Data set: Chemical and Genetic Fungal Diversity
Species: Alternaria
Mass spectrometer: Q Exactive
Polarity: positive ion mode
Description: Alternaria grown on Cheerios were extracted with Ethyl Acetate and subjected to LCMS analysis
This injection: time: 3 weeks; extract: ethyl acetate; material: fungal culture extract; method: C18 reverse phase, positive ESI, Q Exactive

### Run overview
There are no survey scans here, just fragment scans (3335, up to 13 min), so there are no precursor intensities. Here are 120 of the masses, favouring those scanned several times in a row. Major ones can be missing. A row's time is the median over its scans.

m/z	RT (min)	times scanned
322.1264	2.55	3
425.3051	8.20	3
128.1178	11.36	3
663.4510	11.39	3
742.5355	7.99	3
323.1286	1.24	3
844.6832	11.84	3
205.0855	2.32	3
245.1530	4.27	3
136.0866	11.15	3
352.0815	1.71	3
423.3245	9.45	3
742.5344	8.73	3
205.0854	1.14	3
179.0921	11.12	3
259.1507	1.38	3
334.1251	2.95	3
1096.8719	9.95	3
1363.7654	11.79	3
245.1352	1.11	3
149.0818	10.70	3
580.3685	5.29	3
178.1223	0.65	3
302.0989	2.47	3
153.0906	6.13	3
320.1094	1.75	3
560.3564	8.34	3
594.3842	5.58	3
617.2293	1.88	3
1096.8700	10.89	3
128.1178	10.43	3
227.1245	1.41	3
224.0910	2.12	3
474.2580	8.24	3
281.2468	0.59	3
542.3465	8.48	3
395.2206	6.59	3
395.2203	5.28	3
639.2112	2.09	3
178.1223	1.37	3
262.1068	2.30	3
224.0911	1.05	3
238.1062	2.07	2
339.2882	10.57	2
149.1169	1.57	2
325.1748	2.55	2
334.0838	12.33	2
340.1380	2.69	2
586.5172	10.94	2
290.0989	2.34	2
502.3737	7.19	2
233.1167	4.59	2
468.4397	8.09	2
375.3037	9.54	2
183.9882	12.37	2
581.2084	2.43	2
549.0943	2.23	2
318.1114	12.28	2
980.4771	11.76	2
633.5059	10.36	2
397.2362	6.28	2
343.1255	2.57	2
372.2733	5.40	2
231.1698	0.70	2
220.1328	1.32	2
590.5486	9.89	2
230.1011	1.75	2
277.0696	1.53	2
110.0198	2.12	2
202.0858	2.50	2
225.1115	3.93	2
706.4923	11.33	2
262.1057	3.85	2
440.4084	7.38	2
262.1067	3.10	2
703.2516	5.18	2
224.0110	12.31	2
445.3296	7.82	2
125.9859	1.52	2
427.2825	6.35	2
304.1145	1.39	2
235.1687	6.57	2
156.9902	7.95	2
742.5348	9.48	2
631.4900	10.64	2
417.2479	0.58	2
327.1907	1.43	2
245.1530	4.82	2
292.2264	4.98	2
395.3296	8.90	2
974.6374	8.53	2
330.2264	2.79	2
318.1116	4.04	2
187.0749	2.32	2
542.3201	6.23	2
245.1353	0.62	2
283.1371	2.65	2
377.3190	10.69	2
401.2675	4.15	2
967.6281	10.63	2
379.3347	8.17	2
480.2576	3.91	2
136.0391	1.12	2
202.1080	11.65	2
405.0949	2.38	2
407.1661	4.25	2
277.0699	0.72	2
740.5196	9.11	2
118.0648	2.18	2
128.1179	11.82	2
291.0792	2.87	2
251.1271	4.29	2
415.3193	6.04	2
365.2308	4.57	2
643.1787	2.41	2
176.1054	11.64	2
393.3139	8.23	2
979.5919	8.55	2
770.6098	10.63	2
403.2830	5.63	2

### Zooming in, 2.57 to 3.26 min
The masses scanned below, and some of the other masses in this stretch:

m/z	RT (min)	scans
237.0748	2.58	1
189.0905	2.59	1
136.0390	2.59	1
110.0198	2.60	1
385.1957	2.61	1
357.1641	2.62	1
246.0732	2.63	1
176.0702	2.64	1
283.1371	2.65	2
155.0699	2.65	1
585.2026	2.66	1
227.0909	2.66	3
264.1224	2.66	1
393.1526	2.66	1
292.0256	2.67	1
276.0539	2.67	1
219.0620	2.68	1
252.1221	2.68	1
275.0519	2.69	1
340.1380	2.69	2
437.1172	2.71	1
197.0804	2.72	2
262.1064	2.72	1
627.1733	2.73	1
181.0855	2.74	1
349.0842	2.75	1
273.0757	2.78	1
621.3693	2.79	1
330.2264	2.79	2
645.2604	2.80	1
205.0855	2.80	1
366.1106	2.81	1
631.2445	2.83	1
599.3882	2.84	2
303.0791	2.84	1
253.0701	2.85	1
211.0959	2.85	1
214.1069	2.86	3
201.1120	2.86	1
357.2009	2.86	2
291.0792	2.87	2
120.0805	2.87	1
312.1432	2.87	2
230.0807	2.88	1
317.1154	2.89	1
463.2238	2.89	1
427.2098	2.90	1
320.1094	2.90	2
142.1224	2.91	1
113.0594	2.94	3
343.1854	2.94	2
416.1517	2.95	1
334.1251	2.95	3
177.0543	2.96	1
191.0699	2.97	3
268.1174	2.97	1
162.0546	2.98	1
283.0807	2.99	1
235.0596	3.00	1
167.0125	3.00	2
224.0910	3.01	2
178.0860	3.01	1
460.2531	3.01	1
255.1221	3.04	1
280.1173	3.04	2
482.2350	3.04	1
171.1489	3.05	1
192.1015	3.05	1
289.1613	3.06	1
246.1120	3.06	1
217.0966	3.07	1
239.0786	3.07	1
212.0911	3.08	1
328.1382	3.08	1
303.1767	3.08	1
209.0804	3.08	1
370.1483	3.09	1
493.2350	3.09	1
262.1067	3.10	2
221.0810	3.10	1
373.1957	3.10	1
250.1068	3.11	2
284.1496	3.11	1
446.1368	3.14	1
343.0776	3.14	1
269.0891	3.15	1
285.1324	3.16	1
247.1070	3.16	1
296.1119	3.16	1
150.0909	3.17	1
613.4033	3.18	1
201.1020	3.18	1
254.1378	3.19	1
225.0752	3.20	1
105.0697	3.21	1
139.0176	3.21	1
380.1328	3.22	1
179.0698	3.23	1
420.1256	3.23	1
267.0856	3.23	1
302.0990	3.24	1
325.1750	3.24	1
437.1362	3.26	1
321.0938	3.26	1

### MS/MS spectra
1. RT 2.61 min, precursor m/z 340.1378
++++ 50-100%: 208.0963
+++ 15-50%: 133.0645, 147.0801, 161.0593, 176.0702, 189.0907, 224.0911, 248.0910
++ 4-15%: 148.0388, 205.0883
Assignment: Likely formula C16H21NO7 ([M+H]+, ion C16H22NO7+).
Peak assignments: 248.0910 C13H14NO4+ loss of C3H8O3 | 224.0911 C11H14NO4+ | 208.0963 C11H14NO3+ | 205.0883 C15H11N+• | 189.0907 C12H13O2+ | 176.0702 C10H10NO2+ | 161.0593 C10H9O2+ | 148.0388 C8H6NO2+ | 147.0801 C10H11O+ | 133.0645 C9H9O+

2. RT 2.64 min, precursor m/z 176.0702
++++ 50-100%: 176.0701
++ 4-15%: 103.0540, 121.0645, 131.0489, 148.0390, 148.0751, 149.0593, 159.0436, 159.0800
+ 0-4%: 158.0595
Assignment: The ion is C10H10NO2+.
Peak assignments: 176.0701 C10H10NO2+ precursor | 159.0436 C10H7O2+ loss of NH3 | 158.0595 C10H8NO+ loss of H2O | 149.0593 C9H9O2+ loss of HCN | 148.0751 C9H10NO+ loss of CO | 148.0390 C8H6NO2+ loss of C2H4 | 131.0489 C9H7O+ loss of CH3NO | 121.0645 C8H9O+ loss of C2HNO | 103.0540 C8H7+ loss of C2H3NO2

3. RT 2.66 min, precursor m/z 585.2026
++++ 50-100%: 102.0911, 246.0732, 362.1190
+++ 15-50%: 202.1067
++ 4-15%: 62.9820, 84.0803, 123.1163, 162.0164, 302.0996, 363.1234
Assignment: By mass alone: 123.1163 C9H15+, 102.0911 C5H12NO+, 84.0803 C5H10N+.

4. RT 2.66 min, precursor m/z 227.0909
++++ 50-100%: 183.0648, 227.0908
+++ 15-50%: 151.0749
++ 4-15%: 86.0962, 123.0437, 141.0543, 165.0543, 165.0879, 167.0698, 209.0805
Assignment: Likely formula C11H14O5 ([M+H]+, ion C11H15O5+).
Structure candidates for C11H14O5 [M+H]+, most likely first: 0.15 pyrenocine B, COc1cc(=O)oc(C)c1C(=O)CC(C)O | 0.09 Isochlamydosporol, COc1cc(=O)oc2c1C(O)OC(C)C2C | 0.76 none of these
Peak assignments: 227.0908 C11H15O5+ precursor | 209.0805 C11H13O4+ loss of H2O | 183.0648 C9H11O4+ loss of C2H4O | 167.0698 C9H11O3+ loss of C2H4O2 | 165.0543 C9H9O3+ loss of C2H6O2 | 151.0749 C9H11O2+ loss of C2H4O3 | 141.0543 C7H9O3+ loss of C4H6O2 | 123.0437 C7H7O2+

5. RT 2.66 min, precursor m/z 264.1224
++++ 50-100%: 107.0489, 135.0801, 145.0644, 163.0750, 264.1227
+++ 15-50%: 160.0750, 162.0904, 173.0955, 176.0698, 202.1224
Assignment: The ion is C14H18NO4+.
Peak assignments: 264.1227 C14H18NO4+ precursor | 202.1224 C13H16NO+ loss of CH2O3 | 176.0698 C10H10NO2+ loss of C4H8O2 | 173.0955 C12H13O+ loss of C2H5NO3 | 163.0750 C10H11O2+ | 162.0904 C10H12NO+ | 160.0750 C10H10NO+ | 145.0644 C10H9O+ | 135.0801 C9H11O+ | 107.0489 C7H7O+

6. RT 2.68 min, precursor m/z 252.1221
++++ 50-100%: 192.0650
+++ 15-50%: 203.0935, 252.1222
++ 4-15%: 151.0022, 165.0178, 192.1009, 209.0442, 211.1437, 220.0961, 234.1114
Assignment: The ion is C13H18NO4+.
Peak assignments: 252.1222 C13H18NO4+ precursor | 234.1114 C13H16NO3+ loss of H2O | 220.0961 C12H14NO3+ loss of CH4O | 203.0935 C12H13NO2+• | 192.1009 C11H14NO2+ loss of C2H4O2 | 192.0650 C10H10NO3+ loss of C3H8O | 165.0178 C8H5O4+ loss of C5H13N

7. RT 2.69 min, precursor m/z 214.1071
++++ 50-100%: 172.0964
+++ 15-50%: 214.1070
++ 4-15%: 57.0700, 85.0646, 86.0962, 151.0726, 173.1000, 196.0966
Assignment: The ion is C10H16NO4+.
Peak assignments: 214.1070 C10H16NO4+ precursor | 196.0966 C10H14NO3+ loss of H2O | 172.0964 C8H14NO3+ loss of C2H2O | 86.0962 C5H12N+ | 85.0646 C5H9O+ | 57.0700 C4H9+

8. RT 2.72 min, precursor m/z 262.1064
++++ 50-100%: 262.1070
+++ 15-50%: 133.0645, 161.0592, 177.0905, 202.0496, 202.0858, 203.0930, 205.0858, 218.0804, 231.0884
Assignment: The ion is C14H16NO4+.
Peak assignments: 262.1070 C14H16NO4+ precursor | 231.0884 C13H13NO3+• | 218.0804 C12H12NO3+ loss of C2H4O | 205.0858 C12H13O3+ loss of C2H3NO | 203.0930 C12H13NO2+• | 202.0858 C12H12NO2+ loss of C2H4O2 | 202.0496 C11H8NO3+ loss of C3H8O | 177.0905 C11H13O2+ loss of C3H3NO2 | 161.0592 C10H9O2+ | 133.0645 C9H9O+

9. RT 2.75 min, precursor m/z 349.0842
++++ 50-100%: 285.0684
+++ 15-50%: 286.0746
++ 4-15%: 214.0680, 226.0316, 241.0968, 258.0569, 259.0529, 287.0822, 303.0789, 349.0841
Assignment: The ion is C16H17N2O5S+.
Peak assignments: 349.0841 C16H17N2O5S+ precursor | 303.0789 C15H15N2O3S+ loss of CH2O2 | 285.0684 C15H13N2O2S+ loss of CH2O2 + H2O | 259.0529 C13H11N2O2S+ loss of C3H6O3 | 258.0569 C14H12NO2S+ loss of C2H5NO3 | 241.0968 C14H13N2O2+ | 226.0316 C13H8NOS+ | 214.0680 C13H12NS+

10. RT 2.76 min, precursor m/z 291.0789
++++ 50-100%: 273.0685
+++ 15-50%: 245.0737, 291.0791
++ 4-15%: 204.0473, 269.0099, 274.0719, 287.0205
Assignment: The ion is C14H15N2O3S+.
Peak assignments: 291.0791 C14H15N2O3S+ precursor | 273.0685 C14H13N2O2S+ loss of H2O | 245.0737 C13H13N2OS+ loss of CH2O2 | 204.0473 C11H10NOS+ loss of C3H5NO2

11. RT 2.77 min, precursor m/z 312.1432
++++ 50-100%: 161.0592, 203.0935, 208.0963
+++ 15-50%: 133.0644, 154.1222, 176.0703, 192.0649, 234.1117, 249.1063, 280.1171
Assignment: Tentatively Spirostaphylotrichin X, CCC=C1C=CC(=O)C(O)C12C(=O)N(OC)C(C)(OC)C2O or a related isomer (C15H21NO6, [M+H]+).
Structure candidates for C15H21NO6 [M+H]+, most likely first: 0.35 Spirostaphylotrichin X, CCC=C1C=CC(=O)C(O)C12C(=O)N(OC)C(C)(OC)C2O | 0.65 none of these
Peak assignments: 280.1171 C14H18NO5+ loss of CH4O | 234.1117 C13H16NO3+ loss of C2H6O3 | 208.0963 C11H14NO3+ | 203.0935 C12H13NO2+• | 192.0649 C10H10NO3+ | 176.0703 C10H10NO2+ | 161.0592 C10H9O2+ | 154.1222 C9H16NO+ | 133.0644 C9H9O+

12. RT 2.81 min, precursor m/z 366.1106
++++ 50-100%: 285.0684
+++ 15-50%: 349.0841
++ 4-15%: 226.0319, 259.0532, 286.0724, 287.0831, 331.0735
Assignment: Ion formula probably C16H20N3O5S+.
Structure candidates for C16H19N3O5S [M+H]+, most likely first: 0.11 Karnamicin B1, COc1c(-c2csc(CCCC(C)=O)n2)nc(C(N)=O)c(O)c1OC | 0.89 none of these
Peak assignments: 349.0841 C16H17N2O5S+ loss of NH3 | 331.0735 C16H15N2O4S+ loss of H2O + NH3 | 287.0831 C15H15N2O2S+ loss of CH5NO3 | 285.0684 C15H13N2O2S+ | 259.0532 C13H11N2O2S+ | 226.0319 C13H8NOS+

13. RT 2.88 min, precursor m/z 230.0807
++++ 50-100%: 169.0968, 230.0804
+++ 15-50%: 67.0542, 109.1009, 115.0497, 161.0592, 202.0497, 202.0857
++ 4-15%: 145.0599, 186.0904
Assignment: Ion formula probably C13H12NO3+. Possibly formed in the source. Some main peaks are unassigned, so the spectrum may be mixed.

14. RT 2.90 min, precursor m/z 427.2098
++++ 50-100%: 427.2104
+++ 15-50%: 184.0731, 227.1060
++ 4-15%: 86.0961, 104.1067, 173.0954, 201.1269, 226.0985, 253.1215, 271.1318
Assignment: By mass alone: 104.1067 C5H14NO+, 86.0961 C5H12N+. Commonly read as 104.1067 (choline), though other structures fit.

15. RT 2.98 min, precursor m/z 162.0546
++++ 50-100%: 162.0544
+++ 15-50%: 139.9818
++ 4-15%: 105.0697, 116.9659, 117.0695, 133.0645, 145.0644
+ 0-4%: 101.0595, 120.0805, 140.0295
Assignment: Ion formula probably C9H8NO2+.

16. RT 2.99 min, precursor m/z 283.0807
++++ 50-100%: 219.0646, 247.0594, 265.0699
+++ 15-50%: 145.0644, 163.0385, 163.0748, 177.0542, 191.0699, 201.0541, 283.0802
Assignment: Likely formula C13H14O7 ([M+H]+, ion C13H15O7+).
Peak assignments: 283.0802 C13H15O7+ precursor | 265.0699 C13H13O6+ loss of H2O | 247.0594 C13H11O5+ loss of 2 H2O | 219.0646 C12H11O4+ loss of CH2O2 + H2O | 201.0541 C12H9O3+ | 191.0699 C11H11O3+ loss of C2H4O4 | 177.0542 C10H9O3+ | 163.0748 C10H11O2+ | 163.0385 C9H7O3+ | 145.0644 C10H9O+

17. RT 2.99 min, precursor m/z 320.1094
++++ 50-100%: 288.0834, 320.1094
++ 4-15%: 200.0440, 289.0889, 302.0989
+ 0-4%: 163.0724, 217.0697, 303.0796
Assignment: Likely formula C14H19NO6 ([M+Na]+, ion C14H19NNaO6+).
Structure candidates for C14H19NO6 [M+Na]+, most likely first: 0.13 Triticone E, CCC=C1C=CC(=O)C(O)C12C(=O)N(OC)C(C)(O)C2O | 0.87 none of these
Peak assignments: 320.1094 C14H19NNaO6+ precursor | 302.0989 C14H17NNaO5+ loss of H2O | 288.0834 C13H15NNaO5+ loss of CH4O | 217.0697 C9H13O6+ | 163.0724 C8H12NaO2+

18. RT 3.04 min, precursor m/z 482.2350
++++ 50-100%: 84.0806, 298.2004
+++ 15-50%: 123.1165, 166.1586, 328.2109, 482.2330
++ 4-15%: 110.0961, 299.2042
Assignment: Likely formula C22H37NO9 ([M+Na]+, ion C22H37NNaO9+). Another ion of the same compound would help confirm this.
Peak assignments: 482.2330 C22H37NNaO9+ precursor | 328.2109 C17H30NO5+ | 298.2004 C16H28NO4+ | 166.1586 C11H20N+ | 123.1165 C9H15+ | 110.0961 C7H12N+ | 84.0806 C5H10N+

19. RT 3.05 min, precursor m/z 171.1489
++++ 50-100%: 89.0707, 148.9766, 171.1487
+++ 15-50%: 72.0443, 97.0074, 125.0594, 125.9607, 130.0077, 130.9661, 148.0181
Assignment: Likely formula C9H18N2O ([M+H]+, ion C9H19N2O+). Some main peaks are unassigned, so the spectrum may be mixed.

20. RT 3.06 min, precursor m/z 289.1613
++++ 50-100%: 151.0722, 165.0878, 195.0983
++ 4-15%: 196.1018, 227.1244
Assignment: The ion is C10H21N6O4+. Class: Organooxygen compounds.
Peak assignments: 227.1244 C8H15N6O2+ loss of C2H6O2 | 195.0983 C7H11N6O+

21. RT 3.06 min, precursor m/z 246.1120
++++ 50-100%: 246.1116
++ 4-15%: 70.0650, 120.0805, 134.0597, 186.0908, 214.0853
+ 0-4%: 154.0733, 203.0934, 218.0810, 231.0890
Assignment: The ion is C14H16NO3+.
Peak assignments: 246.1116 C14H16NO3+ precursor | 231.0890 C13H13NO3+• | 218.0810 C12H12NO3+ loss of C2H4 | 214.0853 C13H12NO2+ loss of CH4O | 203.0934 C12H13NO2+• | 186.0908 C12H12NO+ loss of C2H4O2 | 134.0597 C8H8NO+ | 120.0805 C8H10N+ | 70.0650 C4H8N+

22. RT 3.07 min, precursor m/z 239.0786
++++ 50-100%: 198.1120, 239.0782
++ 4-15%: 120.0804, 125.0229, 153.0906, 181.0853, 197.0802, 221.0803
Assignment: Ion formula probably C12H12N2NaO2+. Another ion of the same compound would help confirm this. Some main peaks are unassigned, so the spectrum may be mixed.

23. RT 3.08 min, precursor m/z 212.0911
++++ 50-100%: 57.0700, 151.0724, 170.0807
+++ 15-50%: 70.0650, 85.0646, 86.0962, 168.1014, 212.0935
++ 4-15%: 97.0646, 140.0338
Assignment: Likely formula C10H13NO4 ([M+H]+, ion C10H14NO4+).
Peak assignments: 212.0935 C10H14NO4+ precursor | 170.0807 C8H12NO3+ loss of C2H2O | 168.1014 C9H14NO2+ loss of CO2 | 140.0338 C6H6NO3+ loss of C4H8O | 97.0646 C6H9O+ | 85.0646 C5H9O+ | 70.0650 C4H8N+ | 57.0700 C4H9+

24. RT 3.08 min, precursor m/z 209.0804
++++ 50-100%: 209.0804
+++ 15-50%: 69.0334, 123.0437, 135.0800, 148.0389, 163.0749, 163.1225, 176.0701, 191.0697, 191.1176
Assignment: Precursor loses H2O to 191.0697, CH2O2 to 163.0749, C2H2O3 to 135.0800. By mass alone: 135.0800 C9H11O+, 123.0437 C7H7O2+, 69.0334 C4H5O+.

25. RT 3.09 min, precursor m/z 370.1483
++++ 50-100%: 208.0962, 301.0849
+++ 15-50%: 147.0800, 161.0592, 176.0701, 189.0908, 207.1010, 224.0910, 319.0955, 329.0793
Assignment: Ion formula probably C17H24NO8+.
Peak assignments: 224.0910 C11H14NO4+ | 208.0962 C11H14NO3+ | 207.1010 C12H15O3+ | 189.0908 C12H13O2+ | 176.0701 C10H10NO2+ | 161.0592 C10H9O2+ | 147.0800 C10H11O+

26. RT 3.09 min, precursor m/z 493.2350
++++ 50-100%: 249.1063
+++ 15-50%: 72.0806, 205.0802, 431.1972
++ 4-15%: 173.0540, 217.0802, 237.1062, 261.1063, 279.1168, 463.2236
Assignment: Precursor loses CH2O to 463.2236. By mass alone: 72.0806 C4H10N+.

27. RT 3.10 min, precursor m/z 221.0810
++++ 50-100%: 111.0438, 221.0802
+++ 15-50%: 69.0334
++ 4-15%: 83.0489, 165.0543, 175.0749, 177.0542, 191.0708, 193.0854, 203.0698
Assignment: The ion is C12H13O4+.
Peak assignments: 221.0802 C12H13O4+ precursor | 203.0698 C12H11O3+ loss of H2O | 193.0854 C11H13O3+ loss of CO | 191.0708 C11H11O3+ loss of CH2O | 177.0542 C10H9O3+ loss of C2H4O | 175.0749 C11H11O2+ loss of CH2O2 | 165.0543 C9H9O3+ loss of C3H4O | 111.0438 C6H7O2+ | 83.0489 C5H7O+ | 69.0334 C4H5O+

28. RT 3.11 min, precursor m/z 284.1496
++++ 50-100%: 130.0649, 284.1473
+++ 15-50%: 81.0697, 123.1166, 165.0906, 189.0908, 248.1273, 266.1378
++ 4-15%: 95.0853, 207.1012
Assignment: Ion formula probably C14H22NO5+. This scan alone may not settle the call.
Peak assignments: 284.1473 C14H22NO5+ precursor | 266.1378 C14H20NO4+ loss of H2O | 248.1273 C14H18NO3+ loss of 2 H2O | 207.1012 C12H15O3+ loss of C2H7NO2 | 189.0908 C12H13O2+ | 165.0906 C10H13O2+ | 130.0649 C9H8N+ | 123.1166 C9H15+ | 95.0853 C7H11+ | 81.0697 C6H9+

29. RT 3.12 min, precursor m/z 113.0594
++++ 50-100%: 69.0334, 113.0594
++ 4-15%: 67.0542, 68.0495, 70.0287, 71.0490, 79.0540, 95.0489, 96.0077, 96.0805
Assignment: The ion is C6H9O2+. Possibly formed in the source.
Peak assignments: 113.0594 C6H9O2+ precursor | 95.0489 C6H7O+ loss of H2O | 71.0490 C4H7O+ loss of C2H2O | 69.0334 C4H5O+ loss of C2H4O | 67.0542 C5H7+ loss of CH2O2

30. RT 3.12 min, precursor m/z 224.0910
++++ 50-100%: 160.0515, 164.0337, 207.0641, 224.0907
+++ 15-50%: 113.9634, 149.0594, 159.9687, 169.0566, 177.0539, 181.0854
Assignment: The ion is C11H14NO4+.
Peak assignments: 224.0907 C11H14NO4+ precursor | 207.0641 C11H11O4+ loss of NH3 | 181.0854 C10H13O3+ loss of HNCO | 177.0539 C10H9O3+ loss of CH5NO | 164.0337 C8H6NO3+ loss of C3H8O | 160.0515 C10H8O2+• | 149.0594 C9H9O2+ loss of C2H5NO2

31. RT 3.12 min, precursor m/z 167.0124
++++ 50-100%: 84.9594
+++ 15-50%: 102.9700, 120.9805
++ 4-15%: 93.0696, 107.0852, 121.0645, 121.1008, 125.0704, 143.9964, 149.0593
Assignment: Reads as inorganic or metal-containing ion.

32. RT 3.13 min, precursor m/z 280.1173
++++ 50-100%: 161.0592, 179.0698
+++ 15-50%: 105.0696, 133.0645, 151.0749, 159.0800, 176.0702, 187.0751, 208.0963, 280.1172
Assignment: The ion is C14H18NO5+.
Peak assignments: 280.1172 C14H18NO5+ precursor | 208.0963 C11H14NO3+ loss of C3H4O2 | 187.0751 C12H11O2+ loss of C2H7NO3 | 179.0698 C10H11O3+ | 176.0702 C10H10NO2+ | 161.0592 C10H9O2+ | 159.0800 C11H11O+ | 151.0749 C9H11O2+ | 133.0645 C9H9O+ | 105.0696 C8H9+

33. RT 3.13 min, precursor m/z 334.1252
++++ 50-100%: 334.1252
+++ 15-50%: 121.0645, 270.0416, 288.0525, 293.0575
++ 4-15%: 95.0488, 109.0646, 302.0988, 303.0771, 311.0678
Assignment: Ion formula probably C15H21NNaO6+.

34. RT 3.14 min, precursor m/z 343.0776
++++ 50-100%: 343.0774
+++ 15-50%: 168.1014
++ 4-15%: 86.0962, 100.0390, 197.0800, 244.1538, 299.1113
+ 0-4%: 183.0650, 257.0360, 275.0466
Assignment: By mass alone: 100.0390 C4H6NO2+, 86.0962 C5H12N+. Commonly read as 86.0962 (leucine or isoleucine immonium), though other structures fit.

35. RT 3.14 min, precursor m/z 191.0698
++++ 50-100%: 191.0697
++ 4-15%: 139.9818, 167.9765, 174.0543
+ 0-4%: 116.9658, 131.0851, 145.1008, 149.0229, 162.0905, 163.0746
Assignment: Ion formula probably C11H11O3+. This scan alone may not settle the call.

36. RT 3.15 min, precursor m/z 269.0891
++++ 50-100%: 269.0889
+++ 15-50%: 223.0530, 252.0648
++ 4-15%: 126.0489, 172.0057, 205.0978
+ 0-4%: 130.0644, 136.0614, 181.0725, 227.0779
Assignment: Ion formula probably C13H14N2NaO3+. Another ion of the same compound would help confirm this.

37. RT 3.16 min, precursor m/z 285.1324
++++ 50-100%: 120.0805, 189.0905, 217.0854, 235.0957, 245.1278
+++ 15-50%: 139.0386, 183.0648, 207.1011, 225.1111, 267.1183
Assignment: Probably not a sample metabolite as such: calcium adduct ion, CaC8H25N2O6+.

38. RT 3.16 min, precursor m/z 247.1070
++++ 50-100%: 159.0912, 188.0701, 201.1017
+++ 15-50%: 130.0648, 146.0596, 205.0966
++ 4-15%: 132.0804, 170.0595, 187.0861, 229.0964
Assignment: Neutral formula C13H14N2O3 ([M+H]+); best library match N-Acetyltryptophan, SMILES CC(O)=NC(Cc1c[nH]c2ccccc12)C(=O)O. Belongs to Carboxylic acids and derivatives.
Peak assignments: 229.0964 C13H13N2O2+ loss of H2O | 205.0966 C11H13N2O2+ loss of C2H2O | 201.1017 C12H13N2O+ loss of CH2O2 | 188.0701 C11H10NO2+ from *C(Cc1c[nH]c2ccccc12)C(=O)O | 187.0861 C11H11N2O+ loss of C2H4O2 | 170.0595 C11H8NO+ loss of C2H7NO2 | 159.0912 C10H11N2+ tryptophan immonium | 146.0596 C9H8NO+ | 132.0804 C9H10N+ from *Cc1c[nH]c2ccccc12 | 130.0648 C9H8N+ indolylmethyl (quinolinium)

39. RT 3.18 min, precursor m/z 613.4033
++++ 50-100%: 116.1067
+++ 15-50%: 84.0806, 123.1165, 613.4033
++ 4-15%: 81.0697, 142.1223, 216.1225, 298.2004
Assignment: Ion formula probably C32H57N2O9+.
Peak assignments: 613.4033 C32H57N2O9+ precursor | 298.2004 C16H28NO4+ | 216.1225 C10H18NO4+ | 142.1223 C8H16NO+ | 123.1165 C9H15+ | 116.1067 C6H14NO+ | 84.0806 C5H10N+ | 81.0697 C6H9+

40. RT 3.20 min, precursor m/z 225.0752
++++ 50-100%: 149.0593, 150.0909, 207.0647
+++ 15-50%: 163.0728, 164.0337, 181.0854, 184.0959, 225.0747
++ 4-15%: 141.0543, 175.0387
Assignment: The ion is C11H13O5+.
Structure candidates for C11H12O5 [M+H]+, most likely first: 0.04 Erinaceolactone F, COc1cc2c(c(O)c1CCO)COC2=O | 0.04 COc1c(C)c(O)c(CO)c2c1C(=O)OC2 | 0.03 Multiforisin A, CC=Cc1oc(=O)c(CO)c(OC)c1C=O | 0.89 none of these
Peak assignments: 225.0747 C11H13O5+ precursor | 207.0647 C11H11O4+ loss of H2O | 181.0854 C10H13O3+ loss of CO2 | 175.0387 C10H7O3+ | 149.0593 C9H9O2+ loss of C2H4O3 | 141.0543 C7H9O3+ loss of C4H4O2

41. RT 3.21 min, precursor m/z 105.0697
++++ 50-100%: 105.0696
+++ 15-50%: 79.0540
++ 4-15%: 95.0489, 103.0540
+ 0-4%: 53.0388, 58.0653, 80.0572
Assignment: The ion is C8H9+.

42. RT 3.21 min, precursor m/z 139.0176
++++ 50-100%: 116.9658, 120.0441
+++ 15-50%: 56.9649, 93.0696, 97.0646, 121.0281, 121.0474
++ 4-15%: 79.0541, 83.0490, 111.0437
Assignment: Not annotated.

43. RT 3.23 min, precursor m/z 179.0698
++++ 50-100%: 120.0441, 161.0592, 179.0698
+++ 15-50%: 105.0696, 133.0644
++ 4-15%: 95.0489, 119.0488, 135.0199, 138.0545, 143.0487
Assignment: Likely formula C10H10O3 ([M+H]+, ion C10H11O3+).

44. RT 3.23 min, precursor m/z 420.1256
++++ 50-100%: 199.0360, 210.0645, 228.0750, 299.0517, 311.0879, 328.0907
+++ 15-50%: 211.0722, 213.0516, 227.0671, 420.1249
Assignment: Formula candidates: C13H27NO12P+ 0.40.

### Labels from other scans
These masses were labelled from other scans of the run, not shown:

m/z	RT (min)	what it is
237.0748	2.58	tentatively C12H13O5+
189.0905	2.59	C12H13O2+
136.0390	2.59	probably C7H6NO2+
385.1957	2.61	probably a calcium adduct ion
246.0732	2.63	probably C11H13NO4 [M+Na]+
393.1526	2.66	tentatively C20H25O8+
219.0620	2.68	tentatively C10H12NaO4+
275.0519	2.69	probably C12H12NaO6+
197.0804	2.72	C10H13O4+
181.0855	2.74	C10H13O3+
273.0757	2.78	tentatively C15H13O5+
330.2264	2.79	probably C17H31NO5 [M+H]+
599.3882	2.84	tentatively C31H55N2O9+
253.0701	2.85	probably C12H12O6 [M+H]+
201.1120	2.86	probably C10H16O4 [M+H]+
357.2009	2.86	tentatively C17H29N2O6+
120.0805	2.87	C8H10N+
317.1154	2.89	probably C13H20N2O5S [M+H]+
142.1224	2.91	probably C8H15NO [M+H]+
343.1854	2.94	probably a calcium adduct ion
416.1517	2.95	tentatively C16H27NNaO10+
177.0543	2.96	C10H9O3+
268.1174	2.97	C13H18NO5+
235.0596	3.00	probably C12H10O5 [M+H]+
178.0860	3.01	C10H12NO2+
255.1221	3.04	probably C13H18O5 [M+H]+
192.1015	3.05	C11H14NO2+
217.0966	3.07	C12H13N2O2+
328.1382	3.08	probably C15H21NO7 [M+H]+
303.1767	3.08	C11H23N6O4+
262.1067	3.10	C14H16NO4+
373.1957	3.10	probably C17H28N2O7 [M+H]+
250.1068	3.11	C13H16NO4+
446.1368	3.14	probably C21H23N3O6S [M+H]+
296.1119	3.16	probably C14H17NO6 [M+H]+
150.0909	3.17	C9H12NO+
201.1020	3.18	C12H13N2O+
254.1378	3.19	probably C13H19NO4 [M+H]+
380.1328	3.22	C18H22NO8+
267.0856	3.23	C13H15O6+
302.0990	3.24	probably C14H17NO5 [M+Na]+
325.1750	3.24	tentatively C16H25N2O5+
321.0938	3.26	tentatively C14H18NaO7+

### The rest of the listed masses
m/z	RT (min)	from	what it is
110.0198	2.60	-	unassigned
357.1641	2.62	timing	probably [M+NH4]+ of the molecule that gives 340.1380 (C16H21NO7)
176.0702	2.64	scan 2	C10H10NO2+
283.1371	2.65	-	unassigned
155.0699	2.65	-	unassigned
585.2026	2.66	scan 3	unassigned
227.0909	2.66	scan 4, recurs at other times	probably C11H14O5 [M+H]+ (perhaps background, or a peak's tail)
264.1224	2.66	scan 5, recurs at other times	C14H18NO4+ (perhaps background, or a peak's tail)
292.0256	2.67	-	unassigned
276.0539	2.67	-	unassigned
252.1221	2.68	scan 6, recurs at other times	C13H18NO4+ (perhaps background, or a peak's tail)
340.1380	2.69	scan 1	probably C16H21NO7 [M+H]+
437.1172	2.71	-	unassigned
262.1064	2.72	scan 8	C14H16NO4+
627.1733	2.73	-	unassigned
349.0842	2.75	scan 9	C16H17N2O5S+
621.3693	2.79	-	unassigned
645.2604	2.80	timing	probably [2M+Na]+ of the molecule that gives 312.1432 (tentatively Spirostaphylotrichin X or an isomer)
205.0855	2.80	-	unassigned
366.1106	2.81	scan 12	tentatively C16H20N3O5S+
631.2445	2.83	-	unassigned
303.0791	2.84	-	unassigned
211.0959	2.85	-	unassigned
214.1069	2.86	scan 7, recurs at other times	C10H16NO4+ (perhaps background, or a peak's tail)
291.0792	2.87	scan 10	C14H15N2O3S+
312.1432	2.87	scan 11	tentatively Spirostaphylotrichin X or an isomer, C15H21NO6 [M+H]+
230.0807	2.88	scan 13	tentatively C13H12NO3+ (the spectrum may be mixed)
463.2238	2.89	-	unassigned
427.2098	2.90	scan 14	unassigned
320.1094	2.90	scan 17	probably C14H19NO6 [M+Na]+
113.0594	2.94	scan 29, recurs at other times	C6H9O2+ (perhaps background, or a peak's tail)
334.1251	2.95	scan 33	tentatively C15H21NNaO6+
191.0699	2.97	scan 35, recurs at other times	tentatively C11H11O3+ (perhaps background, or a peak's tail)
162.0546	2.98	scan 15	tentatively C9H8NO2+
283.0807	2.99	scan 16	probably C13H14O7 [M+H]+
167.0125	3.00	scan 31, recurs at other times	probably an inorganic or metal-containing ion (perhaps background, or a peak's tail)
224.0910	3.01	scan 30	C11H14NO4+
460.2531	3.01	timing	probably [M+H]+ of the molecule that gives 482.2350 (C22H37NO9)
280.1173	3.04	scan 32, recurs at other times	C14H18NO5+ (perhaps background, or a peak's tail)
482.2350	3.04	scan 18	probably C22H37NO9 [M+Na]+
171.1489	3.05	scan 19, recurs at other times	probably C9H18N2O [M+H]+ (the spectrum may be mixed) (perhaps background, or a peak's tail)
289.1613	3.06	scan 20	C10H21N6O4+
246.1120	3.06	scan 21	C14H16NO3+
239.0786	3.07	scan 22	tentatively C12H12N2NaO2+ (the spectrum may be mixed)
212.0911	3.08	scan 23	probably C10H13NO4 [M+H]+
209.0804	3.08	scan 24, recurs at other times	unassigned (perhaps background, or a peak's tail)
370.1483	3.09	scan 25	tentatively C17H24NO8+
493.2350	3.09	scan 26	unassigned
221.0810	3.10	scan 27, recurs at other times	C12H13O4+ (perhaps background, or a peak's tail)
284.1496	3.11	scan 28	tentatively C14H22NO5+
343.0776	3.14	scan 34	unassigned
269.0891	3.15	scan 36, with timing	probably [M+Na]+ of the molecule that gives 247.1070 (putatively N-Acetyltryptophan)
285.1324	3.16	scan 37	probably a calcium adduct ion
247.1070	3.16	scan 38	putatively N-Acetyltryptophan, C13H14N2O3 [M+H]+
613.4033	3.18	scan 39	tentatively C32H57N2O9+
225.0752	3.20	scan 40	C11H13O5+
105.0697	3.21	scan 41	probably C8H9+
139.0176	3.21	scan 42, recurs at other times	unassigned (perhaps background, or a peak's tail)
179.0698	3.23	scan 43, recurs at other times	probably C10H10O3 [M+H]+ (perhaps background, or a peak's tail)
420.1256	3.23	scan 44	unassigned
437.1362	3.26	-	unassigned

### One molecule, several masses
- At 2.69 min, 2 masses probably come from one molecule, C16H21NO7: 340.1380 [M+H]+ and 357.1641 [M+NH4]+.
- At 2.87 min, 2 masses probably come from one molecule, tentatively Spirostaphylotrichin X or an isomer (C15H21NO6): 312.1432 [M+H]+ and 645.2604 [2M+Na]+.
- At 3.04 min, 2 masses probably come from one molecule, C22H37NO9: 482.2350 [M+Na]+ and 460.2531 [M+H]+.
- At 3.16 min, 2 masses probably come from one molecule, putatively N-Acetyltryptophan (C13H14N2O3): 247.1070 [M+H]+ and 269.0891 [M+Na]+.